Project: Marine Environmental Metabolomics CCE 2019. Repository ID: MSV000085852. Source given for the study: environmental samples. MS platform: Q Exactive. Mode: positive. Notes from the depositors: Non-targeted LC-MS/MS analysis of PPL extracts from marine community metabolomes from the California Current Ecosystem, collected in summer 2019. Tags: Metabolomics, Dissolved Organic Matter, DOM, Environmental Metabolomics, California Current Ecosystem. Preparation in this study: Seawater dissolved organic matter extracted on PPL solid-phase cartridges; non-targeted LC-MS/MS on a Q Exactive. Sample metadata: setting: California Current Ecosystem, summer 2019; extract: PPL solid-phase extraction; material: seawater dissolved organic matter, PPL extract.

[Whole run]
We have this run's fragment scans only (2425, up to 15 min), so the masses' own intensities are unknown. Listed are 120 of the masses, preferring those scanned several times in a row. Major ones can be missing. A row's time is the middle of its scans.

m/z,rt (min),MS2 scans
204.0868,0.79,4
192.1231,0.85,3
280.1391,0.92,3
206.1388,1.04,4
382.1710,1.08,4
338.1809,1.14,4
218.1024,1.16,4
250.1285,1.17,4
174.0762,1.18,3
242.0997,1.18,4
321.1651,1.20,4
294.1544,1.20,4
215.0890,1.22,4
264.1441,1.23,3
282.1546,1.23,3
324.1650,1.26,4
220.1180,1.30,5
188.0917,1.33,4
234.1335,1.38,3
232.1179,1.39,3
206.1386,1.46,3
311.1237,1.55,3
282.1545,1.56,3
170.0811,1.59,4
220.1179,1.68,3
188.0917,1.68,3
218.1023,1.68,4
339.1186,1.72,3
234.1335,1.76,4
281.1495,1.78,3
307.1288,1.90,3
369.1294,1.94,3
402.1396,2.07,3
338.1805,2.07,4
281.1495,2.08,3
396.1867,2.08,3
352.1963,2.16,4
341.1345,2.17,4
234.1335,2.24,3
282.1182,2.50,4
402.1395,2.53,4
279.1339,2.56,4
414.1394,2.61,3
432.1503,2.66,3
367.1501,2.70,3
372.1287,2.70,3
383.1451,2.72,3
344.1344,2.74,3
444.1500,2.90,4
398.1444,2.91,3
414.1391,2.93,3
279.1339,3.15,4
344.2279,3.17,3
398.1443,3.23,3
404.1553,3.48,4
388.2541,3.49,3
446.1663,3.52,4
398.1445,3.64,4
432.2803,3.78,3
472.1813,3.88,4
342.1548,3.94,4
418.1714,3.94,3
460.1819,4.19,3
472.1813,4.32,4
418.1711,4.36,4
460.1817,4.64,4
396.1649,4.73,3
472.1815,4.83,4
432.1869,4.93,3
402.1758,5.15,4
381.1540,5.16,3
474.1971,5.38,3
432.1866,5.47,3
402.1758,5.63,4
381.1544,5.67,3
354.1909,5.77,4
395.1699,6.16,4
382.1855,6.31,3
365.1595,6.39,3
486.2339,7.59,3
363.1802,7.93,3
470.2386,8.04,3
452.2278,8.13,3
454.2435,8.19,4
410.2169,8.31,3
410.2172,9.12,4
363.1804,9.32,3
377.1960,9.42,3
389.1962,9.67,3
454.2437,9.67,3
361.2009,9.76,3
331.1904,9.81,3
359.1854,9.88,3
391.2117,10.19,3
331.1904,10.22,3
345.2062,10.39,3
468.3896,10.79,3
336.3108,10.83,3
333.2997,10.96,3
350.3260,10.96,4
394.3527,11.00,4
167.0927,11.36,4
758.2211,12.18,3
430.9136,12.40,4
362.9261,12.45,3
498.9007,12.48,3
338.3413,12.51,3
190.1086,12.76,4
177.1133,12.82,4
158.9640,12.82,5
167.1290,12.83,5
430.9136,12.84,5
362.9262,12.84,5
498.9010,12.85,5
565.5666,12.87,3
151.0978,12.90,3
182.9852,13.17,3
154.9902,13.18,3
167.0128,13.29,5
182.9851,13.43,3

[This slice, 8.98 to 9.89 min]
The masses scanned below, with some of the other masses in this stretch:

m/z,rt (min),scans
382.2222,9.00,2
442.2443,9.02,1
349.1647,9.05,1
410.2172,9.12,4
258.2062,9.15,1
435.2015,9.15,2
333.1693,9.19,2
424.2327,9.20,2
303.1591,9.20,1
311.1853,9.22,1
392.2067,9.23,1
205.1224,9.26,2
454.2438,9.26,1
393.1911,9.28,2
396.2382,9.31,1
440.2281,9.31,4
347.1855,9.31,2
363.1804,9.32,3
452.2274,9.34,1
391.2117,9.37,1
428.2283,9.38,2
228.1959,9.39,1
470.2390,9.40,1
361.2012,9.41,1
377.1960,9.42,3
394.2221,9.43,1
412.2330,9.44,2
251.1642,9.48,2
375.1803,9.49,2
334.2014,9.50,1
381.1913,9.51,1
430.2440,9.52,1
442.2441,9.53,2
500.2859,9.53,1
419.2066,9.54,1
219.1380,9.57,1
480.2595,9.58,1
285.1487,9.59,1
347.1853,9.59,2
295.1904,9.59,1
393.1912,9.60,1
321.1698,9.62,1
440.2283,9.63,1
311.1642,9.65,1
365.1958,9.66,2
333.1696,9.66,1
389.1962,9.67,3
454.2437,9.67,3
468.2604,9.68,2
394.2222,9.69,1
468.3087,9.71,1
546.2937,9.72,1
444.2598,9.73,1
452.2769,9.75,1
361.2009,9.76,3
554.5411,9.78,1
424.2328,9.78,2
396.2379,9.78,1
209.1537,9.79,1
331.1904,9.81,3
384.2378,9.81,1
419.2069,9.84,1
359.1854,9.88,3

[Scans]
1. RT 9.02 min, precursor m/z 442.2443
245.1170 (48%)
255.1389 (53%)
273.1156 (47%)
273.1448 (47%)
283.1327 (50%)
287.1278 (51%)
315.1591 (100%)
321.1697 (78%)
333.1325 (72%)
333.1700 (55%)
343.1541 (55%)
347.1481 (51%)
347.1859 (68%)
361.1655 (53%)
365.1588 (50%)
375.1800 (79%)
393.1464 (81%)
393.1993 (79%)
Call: Likely formula C22H32O8 ([M+NH4]+, ion C22H36NO8+).

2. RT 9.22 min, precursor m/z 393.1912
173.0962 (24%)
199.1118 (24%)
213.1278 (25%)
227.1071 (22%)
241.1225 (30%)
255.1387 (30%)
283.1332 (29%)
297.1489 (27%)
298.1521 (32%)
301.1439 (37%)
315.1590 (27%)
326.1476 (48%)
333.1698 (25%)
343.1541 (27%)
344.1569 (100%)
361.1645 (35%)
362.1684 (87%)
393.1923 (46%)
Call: Likely formula C21H28O7 ([M+H]+, ion C21H29O7+). Confidence 0.78.
Peak assignments: m/z 393.1923 C21H29O7+ (precursor) | m/z 361.1645 C20H25O6+ loss of CH4O | m/z 343.1541 C20H23O5+ | m/z 333.1698 C19H25O5+ loss of C2H4O2 | m/z 315.1590 C19H23O4+ loss of C2H6O3 | m/z 301.1439 C18H21O4+ loss of C3H8O3 | m/z 297.1489 C19H21O3+ | m/z 283.1332 C18H19O3+ | m/z 255.1387 C17H19O2+ loss of C4H10O5 | m/z 241.1225 C16H17O2+ loss of C5H12O5 | m/z 227.1071 C15H15O2+ loss of C6H14O5 | m/z 213.1278 C15H17O+ loss of C6H12O6 | m/z 199.1118 C14H15O+ loss of C7H14O6 | m/z 173.0962 C12H13O+

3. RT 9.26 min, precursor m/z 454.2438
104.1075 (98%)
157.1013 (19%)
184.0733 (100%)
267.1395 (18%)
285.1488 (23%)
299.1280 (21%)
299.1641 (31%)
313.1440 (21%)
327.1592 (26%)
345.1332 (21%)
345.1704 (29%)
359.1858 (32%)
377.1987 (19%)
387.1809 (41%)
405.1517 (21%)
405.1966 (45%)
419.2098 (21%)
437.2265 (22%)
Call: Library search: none. No formula scored well. Fragments with one fitting formula: 157.1013 C12H13+, 104.1075 C5H14NO+. Possible markers: 104.1075 (choline).

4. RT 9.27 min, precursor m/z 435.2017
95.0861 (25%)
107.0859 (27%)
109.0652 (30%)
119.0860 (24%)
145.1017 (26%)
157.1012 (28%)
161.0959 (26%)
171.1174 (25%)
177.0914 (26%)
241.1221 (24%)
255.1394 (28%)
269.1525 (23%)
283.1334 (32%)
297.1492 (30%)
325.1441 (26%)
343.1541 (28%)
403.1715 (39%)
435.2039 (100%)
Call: Likely formula C23H30O8 ([M+H]+, ion C23H31O8+). Confidence 0.75.
Peak assignments: m/z 435.2039 C23H31O8+ (precursor) | m/z 343.1541 C20H23O5+ loss of C3H8O3 | m/z 325.1441 C20H21O4+ | m/z 297.1492 C19H21O3+ loss of C4H10O5 | m/z 283.1334 C18H19O3+ loss of C5H12O5 | m/z 255.1394 C17H19O2+ loss of C6H12O6 | m/z 177.0914 C11H13O2+ | m/z 171.1174 C13H15+ | m/z 161.0959 C11H13O+ | m/z 157.1012 C12H13+ | m/z 145.1017 C11H13+ | m/z 119.0860 C9H11+ | m/z 109.0652 C7H9O+ | m/z 107.0859 C8H11+ | m/z 95.0861 C7H11+

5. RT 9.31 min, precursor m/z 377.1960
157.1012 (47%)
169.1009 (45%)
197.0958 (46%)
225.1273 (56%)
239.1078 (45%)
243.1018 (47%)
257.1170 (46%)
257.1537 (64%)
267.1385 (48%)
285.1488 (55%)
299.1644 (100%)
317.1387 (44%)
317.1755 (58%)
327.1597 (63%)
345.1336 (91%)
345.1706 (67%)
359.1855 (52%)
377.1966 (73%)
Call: Likely formula C21H28O6 ([M+H]+, ion C21H29O6+). Confidence 0.89.
Peak assignments: m/z 377.1966 C21H29O6+ (precursor) | m/z 359.1855 C21H27O5+ loss of H2O | m/z 345.1706 C20H25O5+ loss of CH4O | m/z 327.1597 C20H23O4+ | m/z 317.1755 C19H25O4+ loss of C2H4O2 | m/z 317.1387 C18H21O5+ loss of C3H8O | m/z 299.1644 C19H23O3+ loss of C2H6O3 | m/z 285.1488 C18H21O3+ loss of C3H8O3 | m/z 267.1385 C18H19O2+ | m/z 257.1537 C17H21O2+ loss of C4H8O4 | m/z 243.1018 C15H15O3+ loss of C6H14O3 | m/z 225.1273 C16H17O+ loss of C5H12O5 | m/z 169.1009 C13H13+ | m/z 157.1012 C12H13+

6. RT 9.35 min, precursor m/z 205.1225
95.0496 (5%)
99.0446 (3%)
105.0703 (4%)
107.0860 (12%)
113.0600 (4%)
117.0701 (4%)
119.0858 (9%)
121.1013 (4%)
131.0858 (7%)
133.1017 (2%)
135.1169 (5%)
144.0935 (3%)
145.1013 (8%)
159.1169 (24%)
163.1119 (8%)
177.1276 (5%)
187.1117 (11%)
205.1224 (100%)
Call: Composition C13H17O2+; not identified further. Confidence 1.00.
Peak assignments: m/z 205.1224 C13H17O2+ (precursor) | m/z 187.1117 C13H15O+ loss of H2O | m/z 177.1276 C12H17O+ loss of CO | m/z 163.1119 C11H15O+ loss of C2H2O | m/z 159.1169 C12H15+ loss of CH2O2 | m/z 145.1013 C11H13+ loss of C2H4O2 | m/z 144.0935 C11H12+• | m/z 135.1169 C10H15+ loss of C3H2O2 | m/z 133.1017 C10H13+ loss of C3H4O2 | m/z 131.0858 C10H11+ loss of C3H6O2 | m/z 121.1013 C9H13+ loss of C4H4O2 | m/z 119.0858 C9H11+ loss of C4H6O2 | m/z 117.0701 C9H9+ loss of C4H8O2 | m/z 113.0600 C6H9O2+ loss of C7H8 | m/z 107.0860 C8H11+ loss of C5H6O2 | m/z 105.0703 C8H9+ loss of C5H8O2 | m/z 99.0446 C5H7O2+ loss of C8H10 | m/z 95.0496 C6H7O+ loss of C7H10O

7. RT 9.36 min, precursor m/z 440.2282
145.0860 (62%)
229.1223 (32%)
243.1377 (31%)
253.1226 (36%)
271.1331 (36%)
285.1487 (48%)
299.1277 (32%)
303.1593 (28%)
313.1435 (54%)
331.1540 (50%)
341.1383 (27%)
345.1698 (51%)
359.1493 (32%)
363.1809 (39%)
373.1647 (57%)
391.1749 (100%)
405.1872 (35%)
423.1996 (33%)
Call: Likely formula C22H30O8 ([M+NH4]+, ion C22H34NO8+). Confidence 0.97.
Peak assignments: m/z 373.1647 C21H25O6+ | m/z 363.1809 C20H27O6+ loss of C2H7NO2 | m/z 359.1493 C20H23O6+ | m/z 345.1698 C20H25O5+ | m/z 341.1383 C20H21O5+ | m/z 331.1540 C19H23O5+ | m/z 313.1435 C19H21O4+ | m/z 303.1593 C18H23O4+ loss of C4H11NO4 | m/z 229.1223 C15H17O2+ | m/z 145.0860 C7H13O3+

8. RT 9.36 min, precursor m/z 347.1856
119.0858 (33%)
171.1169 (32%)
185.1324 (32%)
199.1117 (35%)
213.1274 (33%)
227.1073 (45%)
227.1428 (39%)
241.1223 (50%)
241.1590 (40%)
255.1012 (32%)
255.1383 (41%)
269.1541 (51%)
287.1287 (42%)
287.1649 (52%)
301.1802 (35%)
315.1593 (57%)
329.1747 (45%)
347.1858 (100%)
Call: Composition C20H27O5+; not identified further. Confidence 1.00.
Peak assignments: m/z 347.1858 C20H27O5+ (precursor) | m/z 329.1747 C20H25O4+ loss of H2O | m/z 315.1593 C19H23O4+ loss of CH4O | m/z 301.1802 C19H25O3+ loss of CH2O2 | m/z 287.1649 C18H23O3+ loss of C2H4O2 | m/z 287.1287 C17H19O4+ loss of C3H8O | m/z 269.1541 C18H21O2+ loss of C2H6O3 | m/z 255.1383 C17H19O2+ loss of C3H8O3 | m/z 241.1590 C17H21O+ loss of C3H6O4 | m/z 241.1223 C16H17O2+ loss of C4H10O3 | m/z 227.1073 C15H15O2+ loss of C5H12O3 | m/z 213.1274 C15H17O+ loss of C5H10O4 | m/z 199.1117 C14H15O+ loss of C6H12O4 | m/z 185.1324 C14H17+ loss of C6H10O5 | m/z 171.1169 C13H15+ loss of C7H12O5 | m/z 119.0858 C9H11+

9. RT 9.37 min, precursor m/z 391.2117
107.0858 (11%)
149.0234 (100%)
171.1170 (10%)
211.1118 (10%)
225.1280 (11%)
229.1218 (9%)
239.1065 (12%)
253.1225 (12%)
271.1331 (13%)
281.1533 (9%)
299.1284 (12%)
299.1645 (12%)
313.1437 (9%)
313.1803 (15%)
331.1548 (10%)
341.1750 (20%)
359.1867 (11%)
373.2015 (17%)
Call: Likely formula C22H30O6 ([M+H]+, ion C22H31O6+). Confidence 0.87.
Peak assignments: m/z 373.2015 C22H29O5+ loss of H2O | m/z 359.1867 C21H27O5+ loss of CH4O | m/z 341.1750 C21H25O4+ | m/z 331.1548 C19H23O5+ loss of C3H8O | m/z 313.1803 C20H25O3+ loss of C2H6O3 | m/z 313.1437 C19H21O4+ | m/z 299.1645 C19H23O3+ loss of C3H8O3 | m/z 271.1331 C17H19O3+ loss of C5H12O3 | m/z 225.1280 C16H17O+ loss of C6H14O5 | m/z 211.1118 C15H15O+ loss of C7H16O5 | m/z 171.1170 C13H15+ | m/z 149.0234 C8H5O3+ | m/z 107.0858 C8H11+

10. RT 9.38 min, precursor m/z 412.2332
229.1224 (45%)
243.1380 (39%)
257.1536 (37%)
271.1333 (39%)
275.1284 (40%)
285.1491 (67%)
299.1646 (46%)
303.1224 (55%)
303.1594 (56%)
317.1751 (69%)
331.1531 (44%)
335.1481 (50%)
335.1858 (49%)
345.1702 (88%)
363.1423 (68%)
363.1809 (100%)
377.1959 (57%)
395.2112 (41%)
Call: Likely formula C21H30O7 ([M+NH4]+, ion C21H34NO7+). Confidence 0.97.
Peak assignments: m/z 377.1959 C21H29O6+ loss of H2O + NH3 | m/z 363.1809 C20H27O6+ | m/z 345.1702 C20H25O5+ | m/z 335.1858 C19H27O5+ loss of C2H7NO2 | m/z 317.1751 C19H25O4+ | m/z 303.1594 C18H23O4+ | m/z 299.1646 C19H23O3+ | m/z 285.1491 C18H21O3+

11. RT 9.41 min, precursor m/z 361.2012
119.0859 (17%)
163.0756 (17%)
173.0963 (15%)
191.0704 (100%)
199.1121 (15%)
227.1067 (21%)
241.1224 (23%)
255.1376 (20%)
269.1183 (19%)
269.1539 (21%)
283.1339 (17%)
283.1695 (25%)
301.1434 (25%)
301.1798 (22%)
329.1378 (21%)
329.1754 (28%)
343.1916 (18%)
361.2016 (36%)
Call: Composition C21H29O5+; not identified further. Confidence 1.00.
Peak assignments: m/z 361.2016 C21H29O5+ (precursor) | m/z 343.1916 C21H27O4+ loss of H2O | m/z 329.1754 C20H25O4+ loss of CH4O | m/z 301.1798 C19H25O3+ loss of C2H4O2 | m/z 301.1434 C18H21O4+ loss of C3H8O | m/z 283.1695 C19H23O2+ loss of C2H6O3 | m/z 283.1339 C18H19O3+ | m/z 269.1539 C18H21O2+ loss of C3H8O3 | m/z 241.1224 C16H17O2+ loss of C5H12O3 | m/z 227.1067 C15H15O2+ loss of C6H14O3 | m/z 199.1121 C14H15O+ loss of C7H14O4 | m/z 191.0704 C11H11O3+ loss of C10H18O2 | m/z 173.0963 C12H13O+ loss of C9H16O4 | m/z 163.0756 C10H11O2+ loss of C11H18O3 | m/z 119.0859 C9H11+

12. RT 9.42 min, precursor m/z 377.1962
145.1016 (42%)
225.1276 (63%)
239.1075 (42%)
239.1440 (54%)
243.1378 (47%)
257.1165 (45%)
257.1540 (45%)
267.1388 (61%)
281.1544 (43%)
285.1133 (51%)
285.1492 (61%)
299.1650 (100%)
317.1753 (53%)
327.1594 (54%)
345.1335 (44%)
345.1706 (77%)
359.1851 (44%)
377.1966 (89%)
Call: Elutes with scan 10, and together they fit one molecule, C21H30O7, as [M+NH4]+ there and [M+H-H2O]+ here. The ion is then C21H29O6+.
Peak assignments: m/z 377.1966 C21H29O6+ (precursor) | m/z 359.1851 C21H27O5+ loss of H2O | m/z 345.1706 C20H25O5+ loss of CH4O | m/z 327.1594 C20H23O4+ | m/z 317.1753 C19H25O4+ loss of C2H4O2 | m/z 299.1650 C19H23O3+ loss of C2H6O3 | m/z 285.1492 C18H21O3+ loss of C3H8O3 | m/z 281.1544 C19H21O2+ | m/z 267.1388 C18H19O2+ | m/z 257.1540 C17H21O2+ loss of C4H8O4 | m/z 239.1440 C17H19O+ loss of C4H10O5 | m/z 225.1276 C16H17O+ loss of C5H12O5 | m/z 145.1016 C11H13+

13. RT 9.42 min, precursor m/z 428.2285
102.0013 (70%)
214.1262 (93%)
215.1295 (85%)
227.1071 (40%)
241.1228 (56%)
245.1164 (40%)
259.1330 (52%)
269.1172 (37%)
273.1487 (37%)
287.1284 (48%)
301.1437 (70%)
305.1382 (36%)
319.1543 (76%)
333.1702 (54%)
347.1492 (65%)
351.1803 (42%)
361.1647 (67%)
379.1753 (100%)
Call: Likely formula C21H30O8 ([M+NH4]+, ion C21H34NO8+). Confidence 0.93.
Peak assignments: m/z 379.1753 C20H27O7+ | m/z 361.1647 C20H25O6+ | m/z 351.1803 C19H27O6+ loss of C2H7NO2 | m/z 347.1492 C19H23O6+ | m/z 333.1702 C19H25O5+ | m/z 319.1543 C18H23O5+ | m/z 301.1437 C18H21O4+ | m/z 227.1071 C15H15O2+ | m/z 215.1295 C11H19O4+

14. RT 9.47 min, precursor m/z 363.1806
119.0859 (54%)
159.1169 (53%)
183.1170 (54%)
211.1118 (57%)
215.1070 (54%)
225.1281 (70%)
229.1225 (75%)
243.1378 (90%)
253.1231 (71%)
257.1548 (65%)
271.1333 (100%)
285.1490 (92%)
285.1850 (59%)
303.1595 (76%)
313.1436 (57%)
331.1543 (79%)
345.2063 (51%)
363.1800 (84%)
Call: Likely formula C20H26O6 ([M+H]+, ion C20H27O6+). Confidence 0.82.
Peak assignments: m/z 363.1800 C20H27O6+ (precursor) | m/z 331.1543 C19H23O5+ loss of CH4O | m/z 313.1436 C19H21O4+ | m/z 303.1595 C18H23O4+ loss of C2H4O2 | m/z 285.1850 C19H25O2+ loss of CH2O4 | m/z 285.1490 C18H21O3+ loss of C2H6O3 | m/z 271.1333 C17H19O3+ loss of C3H8O3 | m/z 257.1548 C17H21O2+ loss of C3H6O4 | m/z 253.1231 C17H17O2+ | m/z 229.1225 C15H17O2+ loss of C5H10O4 | m/z 225.1281 C16H17O+ loss of C4H10O5 | m/z 215.1070 C14H15O2+ loss of C6H12O4 | m/z 211.1118 C15H15O+ loss of C5H12O5 | m/z 183.1170 C14H15+ loss of C6H12O6 | m/z 159.1169 C12H15+ | m/z 119.0859 C9H11+

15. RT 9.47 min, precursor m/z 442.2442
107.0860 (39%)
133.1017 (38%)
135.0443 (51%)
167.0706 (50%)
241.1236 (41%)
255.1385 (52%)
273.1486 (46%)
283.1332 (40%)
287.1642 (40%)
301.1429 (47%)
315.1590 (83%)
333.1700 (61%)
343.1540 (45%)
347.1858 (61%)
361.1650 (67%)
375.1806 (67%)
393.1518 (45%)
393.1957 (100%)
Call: Likely formula C22H32O8 ([M+NH4]+, ion C22H36NO8+). Confidence 0.95.
Peak assignments: m/z 375.1806 C21H27O6+ | m/z 361.1650 C20H25O6+ | m/z 347.1858 C20H27O5+ | m/z 343.1540 C20H23O5+ | m/z 333.1700 C19H25O5+ | m/z 315.1590 C19H23O4+ | m/z 241.1236 C16H17O2+ | m/z 167.0706 C9H11O3+ | m/z 135.0443 C8H7O2+ | m/z 133.1017 C10H13+ | m/z 107.0860 C8H11+

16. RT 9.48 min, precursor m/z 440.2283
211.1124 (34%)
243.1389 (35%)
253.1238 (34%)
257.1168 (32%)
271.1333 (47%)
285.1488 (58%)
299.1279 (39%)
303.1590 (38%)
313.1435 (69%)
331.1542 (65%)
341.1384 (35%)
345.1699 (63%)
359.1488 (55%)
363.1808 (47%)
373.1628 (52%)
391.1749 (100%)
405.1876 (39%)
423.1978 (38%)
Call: Likely formula C22H30O8 ([M+NH4]+, ion C22H34NO8+). Confidence 0.98.
Peak assignments: m/z 363.1808 C20H27O6+ loss of C2H7NO2 | m/z 359.1488 C20H23O6+ | m/z 345.1699 C20H25O5+ | m/z 341.1384 C20H21O5+ | m/z 331.1542 C19H23O5+ | m/z 313.1435 C19H21O4+ | m/z 303.1590 C18H23O4+ loss of C4H11NO4 | m/z 243.1389 C16H19O2+ loss of C6H15NO6 | m/z 211.1124 C15H15O+

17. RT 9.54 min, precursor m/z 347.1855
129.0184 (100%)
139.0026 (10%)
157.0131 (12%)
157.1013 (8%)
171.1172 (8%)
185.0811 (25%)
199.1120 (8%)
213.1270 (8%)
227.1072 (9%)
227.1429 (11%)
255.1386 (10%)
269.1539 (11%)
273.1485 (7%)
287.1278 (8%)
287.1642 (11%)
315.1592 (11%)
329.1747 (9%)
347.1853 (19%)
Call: Composition C20H27O5+; not identified further. Confidence 0.99.
Peak assignments: m/z 347.1853 C20H27O5+ (precursor) | m/z 329.1747 C20H25O4+ loss of H2O | m/z 315.1592 C19H23O4+ loss of CH4O | m/z 287.1642 C18H23O3+ loss of C2H4O2 | m/z 287.1278 C17H19O4+ loss of C3H8O | m/z 273.1485 C17H21O3+ loss of C3H6O2 | m/z 269.1539 C18H21O2+ loss of C2H6O3 | m/z 255.1386 C17H19O2+ loss of C3H8O3 | m/z 227.1072 C15H15O2+ loss of C5H12O3 | m/z 199.1120 C14H15O+ loss of C6H12O4 | m/z 185.0811 C9H13O4+ loss of C11H14O | m/z 171.1172 C13H15+ loss of C7H12O5 | m/z 157.1013 C12H13+ loss of C8H14O5 | m/z 157.0131 C6H5O5+ loss of C14H22 | m/z 129.0184 C5H5O4+

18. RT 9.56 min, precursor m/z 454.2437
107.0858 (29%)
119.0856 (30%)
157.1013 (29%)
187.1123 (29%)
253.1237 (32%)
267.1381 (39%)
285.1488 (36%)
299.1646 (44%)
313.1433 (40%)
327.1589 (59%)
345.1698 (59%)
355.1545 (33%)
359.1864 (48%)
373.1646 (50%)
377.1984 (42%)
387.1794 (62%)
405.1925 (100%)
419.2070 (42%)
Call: Likely formula C23H32O8 ([M+NH4]+, ion C23H36NO8+). Confidence 0.97.
Peak assignments: m/z 419.2070 C23H31O7+ loss of H2O + NH3 | m/z 405.1925 C22H29O7+ | m/z 377.1984 C21H29O6+ loss of C2H7NO2 | m/z 373.1646 C21H25O6+ | m/z 359.1864 C21H27O5+ | m/z 355.1545 C21H23O5+ | m/z 345.1698 C20H25O5+ | m/z 187.1123 C13H15O+ | m/z 157.1013 C12H13+ | m/z 119.0856 C9H11+ | m/z 107.0858 C8H11+

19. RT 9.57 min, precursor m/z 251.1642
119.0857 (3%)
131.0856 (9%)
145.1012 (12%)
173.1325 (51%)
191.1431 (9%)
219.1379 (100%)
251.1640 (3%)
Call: Composition C15H23O3+; not identified further. Confidence 1.00.
Peak assignments: m/z 251.1640 C15H23O3+ (precursor) | m/z 219.1379 C14H19O2+ loss of CH4O | m/z 191.1431 C13H19O+ loss of C2H4O2 | m/z 173.1325 C13H17+ loss of C2H6O3 | m/z 145.1012 C11H13+ loss of C4H10O3 | m/z 131.0856 C10H11+ loss of C5H12O3

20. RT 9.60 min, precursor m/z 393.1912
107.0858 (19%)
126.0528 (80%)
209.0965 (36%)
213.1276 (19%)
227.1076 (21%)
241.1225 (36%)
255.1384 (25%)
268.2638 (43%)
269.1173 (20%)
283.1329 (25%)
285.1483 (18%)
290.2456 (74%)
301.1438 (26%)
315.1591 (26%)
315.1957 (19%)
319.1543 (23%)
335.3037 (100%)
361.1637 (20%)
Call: Composition C21H29O7+; not identified further. This ion alone may not settle the call. Confidence 0.92.
Peak assignments: m/z 319.1543 C18H23O5+ loss of C3H6O2 | m/z 315.1957 C20H27O3+ loss of CH2O4 | m/z 315.1591 C19H23O4+ loss of C2H6O3 | m/z 301.1438 C18H21O4+ loss of C3H8O3 | m/z 283.1329 C18H19O3+ | m/z 255.1384 C17H19O2+ loss of C4H10O5 | m/z 241.1225 C16H17O2+ loss of C5H12O5 | m/z 227.1076 C15H15O2+ loss of C6H14O5 | m/z 213.1276 C15H17O+ loss of C6H12O6 | m/z 209.0965 C15H13O+ | m/z 107.0858 C8H11+

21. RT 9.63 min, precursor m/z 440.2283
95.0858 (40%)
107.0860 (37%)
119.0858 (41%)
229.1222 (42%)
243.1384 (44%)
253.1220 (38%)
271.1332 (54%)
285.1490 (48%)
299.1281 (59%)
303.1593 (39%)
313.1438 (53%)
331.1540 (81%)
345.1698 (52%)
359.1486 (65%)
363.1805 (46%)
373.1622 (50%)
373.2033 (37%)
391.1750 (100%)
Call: Likely formula C22H30O8 ([M+NH4]+, ion C22H34NO8+). Confidence 0.96.
Peak assignments: m/z 391.1750 C21H27O7+ | m/z 363.1805 C20H27O6+ loss of C2H7NO2 | m/z 345.1698 C20H25O5+ | m/z 331.1540 C19H23O5+ | m/z 313.1438 C19H21O4+ | m/z 303.1593 C18H23O4+ loss of C4H11NO4 | m/z 243.1384 C16H19O2+ loss of C6H15NO6 | m/z 229.1222 C15H17O2+ | m/z 119.0858 C9H11+ | m/z 107.0860 C8H11+ | m/z 95.0858 C7H11+

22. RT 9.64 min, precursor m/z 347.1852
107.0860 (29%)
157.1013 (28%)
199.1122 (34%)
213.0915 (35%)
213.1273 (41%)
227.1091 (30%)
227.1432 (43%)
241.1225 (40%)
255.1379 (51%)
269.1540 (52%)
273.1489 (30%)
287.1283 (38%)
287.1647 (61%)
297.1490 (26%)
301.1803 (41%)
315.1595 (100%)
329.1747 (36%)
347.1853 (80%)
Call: Composition C20H27O5+; not identified further. Confidence 1.00.
Peak assignments: m/z 347.1853 C20H27O5+ (precursor) | m/z 329.1747 C20H25O4+ loss of H2O | m/z 315.1595 C19H23O4+ loss of CH4O | m/z 301.1803 C19H25O3+ loss of CH2O2 | m/z 297.1490 C19H21O3+ | m/z 287.1647 C18H23O3+ loss of C2H4O2 | m/z 287.1283 C17H19O4+ loss of C3H8O | m/z 273.1489 C17H21O3+ loss of C3H6O2 | m/z 269.1540 C18H21O2+ loss of C2H6O3 | m/z 255.1379 C17H19O2+ loss of C3H8O3 | m/z 241.1225 C16H17O2+ loss of C4H10O3 | m/z 227.1432 C16H19O+ loss of C4H8O4 | m/z 213.1273 C15H17O+ loss of C5H10O4 | m/z 213.0915 C14H13O2+ loss of C6H14O3 | m/z 199.1122 C14H15O+ loss of C6H12O4 | m/z 157.1013 C12H13+ loss of C8H14O5 | m/z 107.0860 C8H11+

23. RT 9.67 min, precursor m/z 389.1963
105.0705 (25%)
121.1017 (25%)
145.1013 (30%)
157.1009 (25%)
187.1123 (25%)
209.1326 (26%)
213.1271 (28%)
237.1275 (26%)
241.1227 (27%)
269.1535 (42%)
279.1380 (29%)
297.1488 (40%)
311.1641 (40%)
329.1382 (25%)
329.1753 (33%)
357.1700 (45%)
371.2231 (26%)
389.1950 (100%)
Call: Composition C22H29O6+; not identified further. Confidence 1.00.
Peak assignments: m/z 389.1950 C22H29O6+ (precursor) | m/z 357.1700 C21H25O5+ loss of CH4O | m/z 329.1753 C20H25O4+ loss of C2H4O2 | m/z 311.1641 C20H23O3+ loss of C2H6O3 | m/z 297.1488 C19H21O3+ loss of C3H8O3 | m/z 279.1380 C19H19O2+ | m/z 269.1535 C18H21O2+ loss of C4H8O4 | m/z 241.1227 C16H17O2+ loss of C6H12O4 | m/z 237.1275 C17H17O+ loss of C5H12O5 | m/z 209.1326 C16H17+ loss of C6H12O6 | m/z 187.1123 C13H15O+ | m/z 157.1009 C12H13+ | m/z 145.1013 C11H13+ | m/z 121.1017 C9H13+ | m/z 105.0705 C8H9+

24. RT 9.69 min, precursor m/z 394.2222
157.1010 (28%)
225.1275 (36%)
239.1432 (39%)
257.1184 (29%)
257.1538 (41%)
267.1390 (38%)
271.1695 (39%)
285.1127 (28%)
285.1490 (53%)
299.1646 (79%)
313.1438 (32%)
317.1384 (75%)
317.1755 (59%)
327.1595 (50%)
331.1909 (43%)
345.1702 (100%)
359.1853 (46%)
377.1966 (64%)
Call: Likely formula C21H28O6 ([M+NH4]+, ion C21H32NO6+). Confidence 0.97.
Peak assignments: m/z 377.1966 C21H29O6+ loss of NH3 | m/z 359.1853 C21H27O5+ loss of H2O + NH3 | m/z 345.1702 C20H25O5+ | m/z 331.1909 C20H27O4+ loss of CH5NO2 | m/z 327.1595 C20H23O4+ | m/z 317.1755 C19H25O4+ loss of C2H7NO2 | m/z 317.1384 C18H21O5+ | m/z 313.1438 C19H21O4+ | m/z 299.1646 C19H23O3+ | m/z 285.1490 C18H21O3+ | m/z 271.1695 C18H23O2+ loss of C3H9NO4 | m/z 267.1390 C18H19O2+ | m/z 257.1538 C17H21O2+ loss of C4H11NO4 | m/z 157.1010 C12H13+

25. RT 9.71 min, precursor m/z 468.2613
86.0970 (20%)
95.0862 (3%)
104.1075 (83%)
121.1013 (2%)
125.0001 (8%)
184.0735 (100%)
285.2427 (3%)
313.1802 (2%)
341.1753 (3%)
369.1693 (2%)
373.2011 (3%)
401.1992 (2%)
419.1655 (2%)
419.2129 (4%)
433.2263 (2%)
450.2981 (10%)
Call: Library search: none. No formula scored well. Fragments with one fitting formula: 104.1075 C5H14NO+, 86.0970 C5H12N+. Possible markers: 104.1075 (choline).

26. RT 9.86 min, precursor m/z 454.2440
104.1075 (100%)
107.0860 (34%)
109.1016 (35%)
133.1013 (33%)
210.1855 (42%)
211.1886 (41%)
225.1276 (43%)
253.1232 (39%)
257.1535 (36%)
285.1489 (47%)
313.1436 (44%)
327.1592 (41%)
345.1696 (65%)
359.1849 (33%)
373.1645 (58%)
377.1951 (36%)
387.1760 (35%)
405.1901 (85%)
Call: Composition C23H36NO8+; not identified further. Confidence 1.00.
Peak assignments: m/z 373.1645 C21H25O6+ | m/z 345.1696 C20H25O5+ | m/z 327.1592 C20H23O4+ | m/z 257.1535 C17H21O2+ loss of C6H15NO6 | m/z 225.1276 C16H17O+ | m/z 210.1855 C13H24NO+ | m/z 133.1013 C10H13+ | m/z 109.1016 C8H13+ | m/z 107.0860 C8H11+

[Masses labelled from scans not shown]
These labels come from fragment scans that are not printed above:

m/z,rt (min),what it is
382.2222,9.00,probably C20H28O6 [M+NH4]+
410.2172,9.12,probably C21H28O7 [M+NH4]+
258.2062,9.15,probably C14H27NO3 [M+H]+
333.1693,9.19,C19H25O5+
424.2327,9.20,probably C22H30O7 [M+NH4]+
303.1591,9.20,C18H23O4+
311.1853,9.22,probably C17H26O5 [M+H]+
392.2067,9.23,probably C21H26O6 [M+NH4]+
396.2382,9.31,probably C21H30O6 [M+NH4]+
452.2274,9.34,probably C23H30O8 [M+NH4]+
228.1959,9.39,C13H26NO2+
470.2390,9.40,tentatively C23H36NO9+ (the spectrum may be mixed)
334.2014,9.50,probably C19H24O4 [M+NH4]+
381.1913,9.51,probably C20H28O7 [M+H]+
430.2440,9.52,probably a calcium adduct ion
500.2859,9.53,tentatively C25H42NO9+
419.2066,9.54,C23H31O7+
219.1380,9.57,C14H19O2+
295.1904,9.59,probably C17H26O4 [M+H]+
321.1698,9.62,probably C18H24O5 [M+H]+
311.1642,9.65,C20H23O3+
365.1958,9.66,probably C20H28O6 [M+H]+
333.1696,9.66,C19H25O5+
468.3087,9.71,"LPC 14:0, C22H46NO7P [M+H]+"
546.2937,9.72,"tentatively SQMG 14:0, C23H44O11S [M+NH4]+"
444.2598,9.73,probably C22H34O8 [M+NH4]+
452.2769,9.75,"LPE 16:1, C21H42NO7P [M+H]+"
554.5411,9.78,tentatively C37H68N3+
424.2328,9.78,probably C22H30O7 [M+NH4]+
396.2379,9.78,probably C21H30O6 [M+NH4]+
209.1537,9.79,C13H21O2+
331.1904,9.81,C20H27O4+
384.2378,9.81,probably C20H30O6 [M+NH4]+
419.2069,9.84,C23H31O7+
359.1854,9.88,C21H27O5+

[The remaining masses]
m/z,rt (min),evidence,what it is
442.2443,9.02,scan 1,probably C22H32O8 [M+NH4]+
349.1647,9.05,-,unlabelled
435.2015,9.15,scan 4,probably C23H30O8 [M+H]+
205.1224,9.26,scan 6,C13H17O2+
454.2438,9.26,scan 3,unlabelled
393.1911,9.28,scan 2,probably C21H28O7 [M+H]+
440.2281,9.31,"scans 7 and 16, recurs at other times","probably C22H30O8 [M+NH4]+ (perhaps background, or a peak's tail)"
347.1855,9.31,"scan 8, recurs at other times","C20H27O5+ (perhaps background, or a peak's tail)"
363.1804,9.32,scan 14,probably C20H26O6 [M+H]+
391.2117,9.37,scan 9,probably C22H30O6 [M+H]+
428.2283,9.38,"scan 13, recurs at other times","probably C21H30O8 [M+NH4]+ (perhaps background, or a peak's tail)"
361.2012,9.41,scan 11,C21H29O5+
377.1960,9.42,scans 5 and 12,probably C21H28O6 [M+H]+
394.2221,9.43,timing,probably [M+NH4]+ of the molecule that gives 377.1960 (C21H28O6)
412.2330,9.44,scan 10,probably C21H30O7 [M+NH4]+
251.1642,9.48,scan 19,C15H23O3+
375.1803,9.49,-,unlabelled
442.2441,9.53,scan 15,probably C22H32O8 [M+NH4]+
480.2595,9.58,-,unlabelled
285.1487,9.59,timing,probably [M+H-2H2O]+ of the molecule that gives 321.1698 (C18H24O5)
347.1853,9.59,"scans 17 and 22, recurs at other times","C20H27O5+ (perhaps background, or a peak's tail)"
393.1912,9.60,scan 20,probably C21H29O7+
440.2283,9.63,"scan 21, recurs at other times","probably C22H30O8 [M+NH4]+ (perhaps background, or a peak's tail)"
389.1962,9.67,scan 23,C22H29O6+
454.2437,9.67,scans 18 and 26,probably C23H32O8 [M+NH4]+
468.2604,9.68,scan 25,unlabelled
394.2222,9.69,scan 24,probably C21H28O6 [M+NH4]+
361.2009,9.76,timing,probably [M+H-H2O]+ of the molecule that gives 396.2379 (C21H30O6)

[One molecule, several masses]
- At 9.42 min, 2 masses probably come from one molecule, C21H28O6: 377.1960 [M+H]+ and 394.2221 [M+NH4]+.
- At 9.62 min, 2 masses probably come from one molecule, C18H24O5: 321.1698 [M+H]+ and 285.1487 [M+H-2H2O]+.
- At 9.78 min, 2 masses probably come from one molecule, C21H30O6: 396.2379 [M+NH4]+ and 361.2009 [M+H-H2O]+.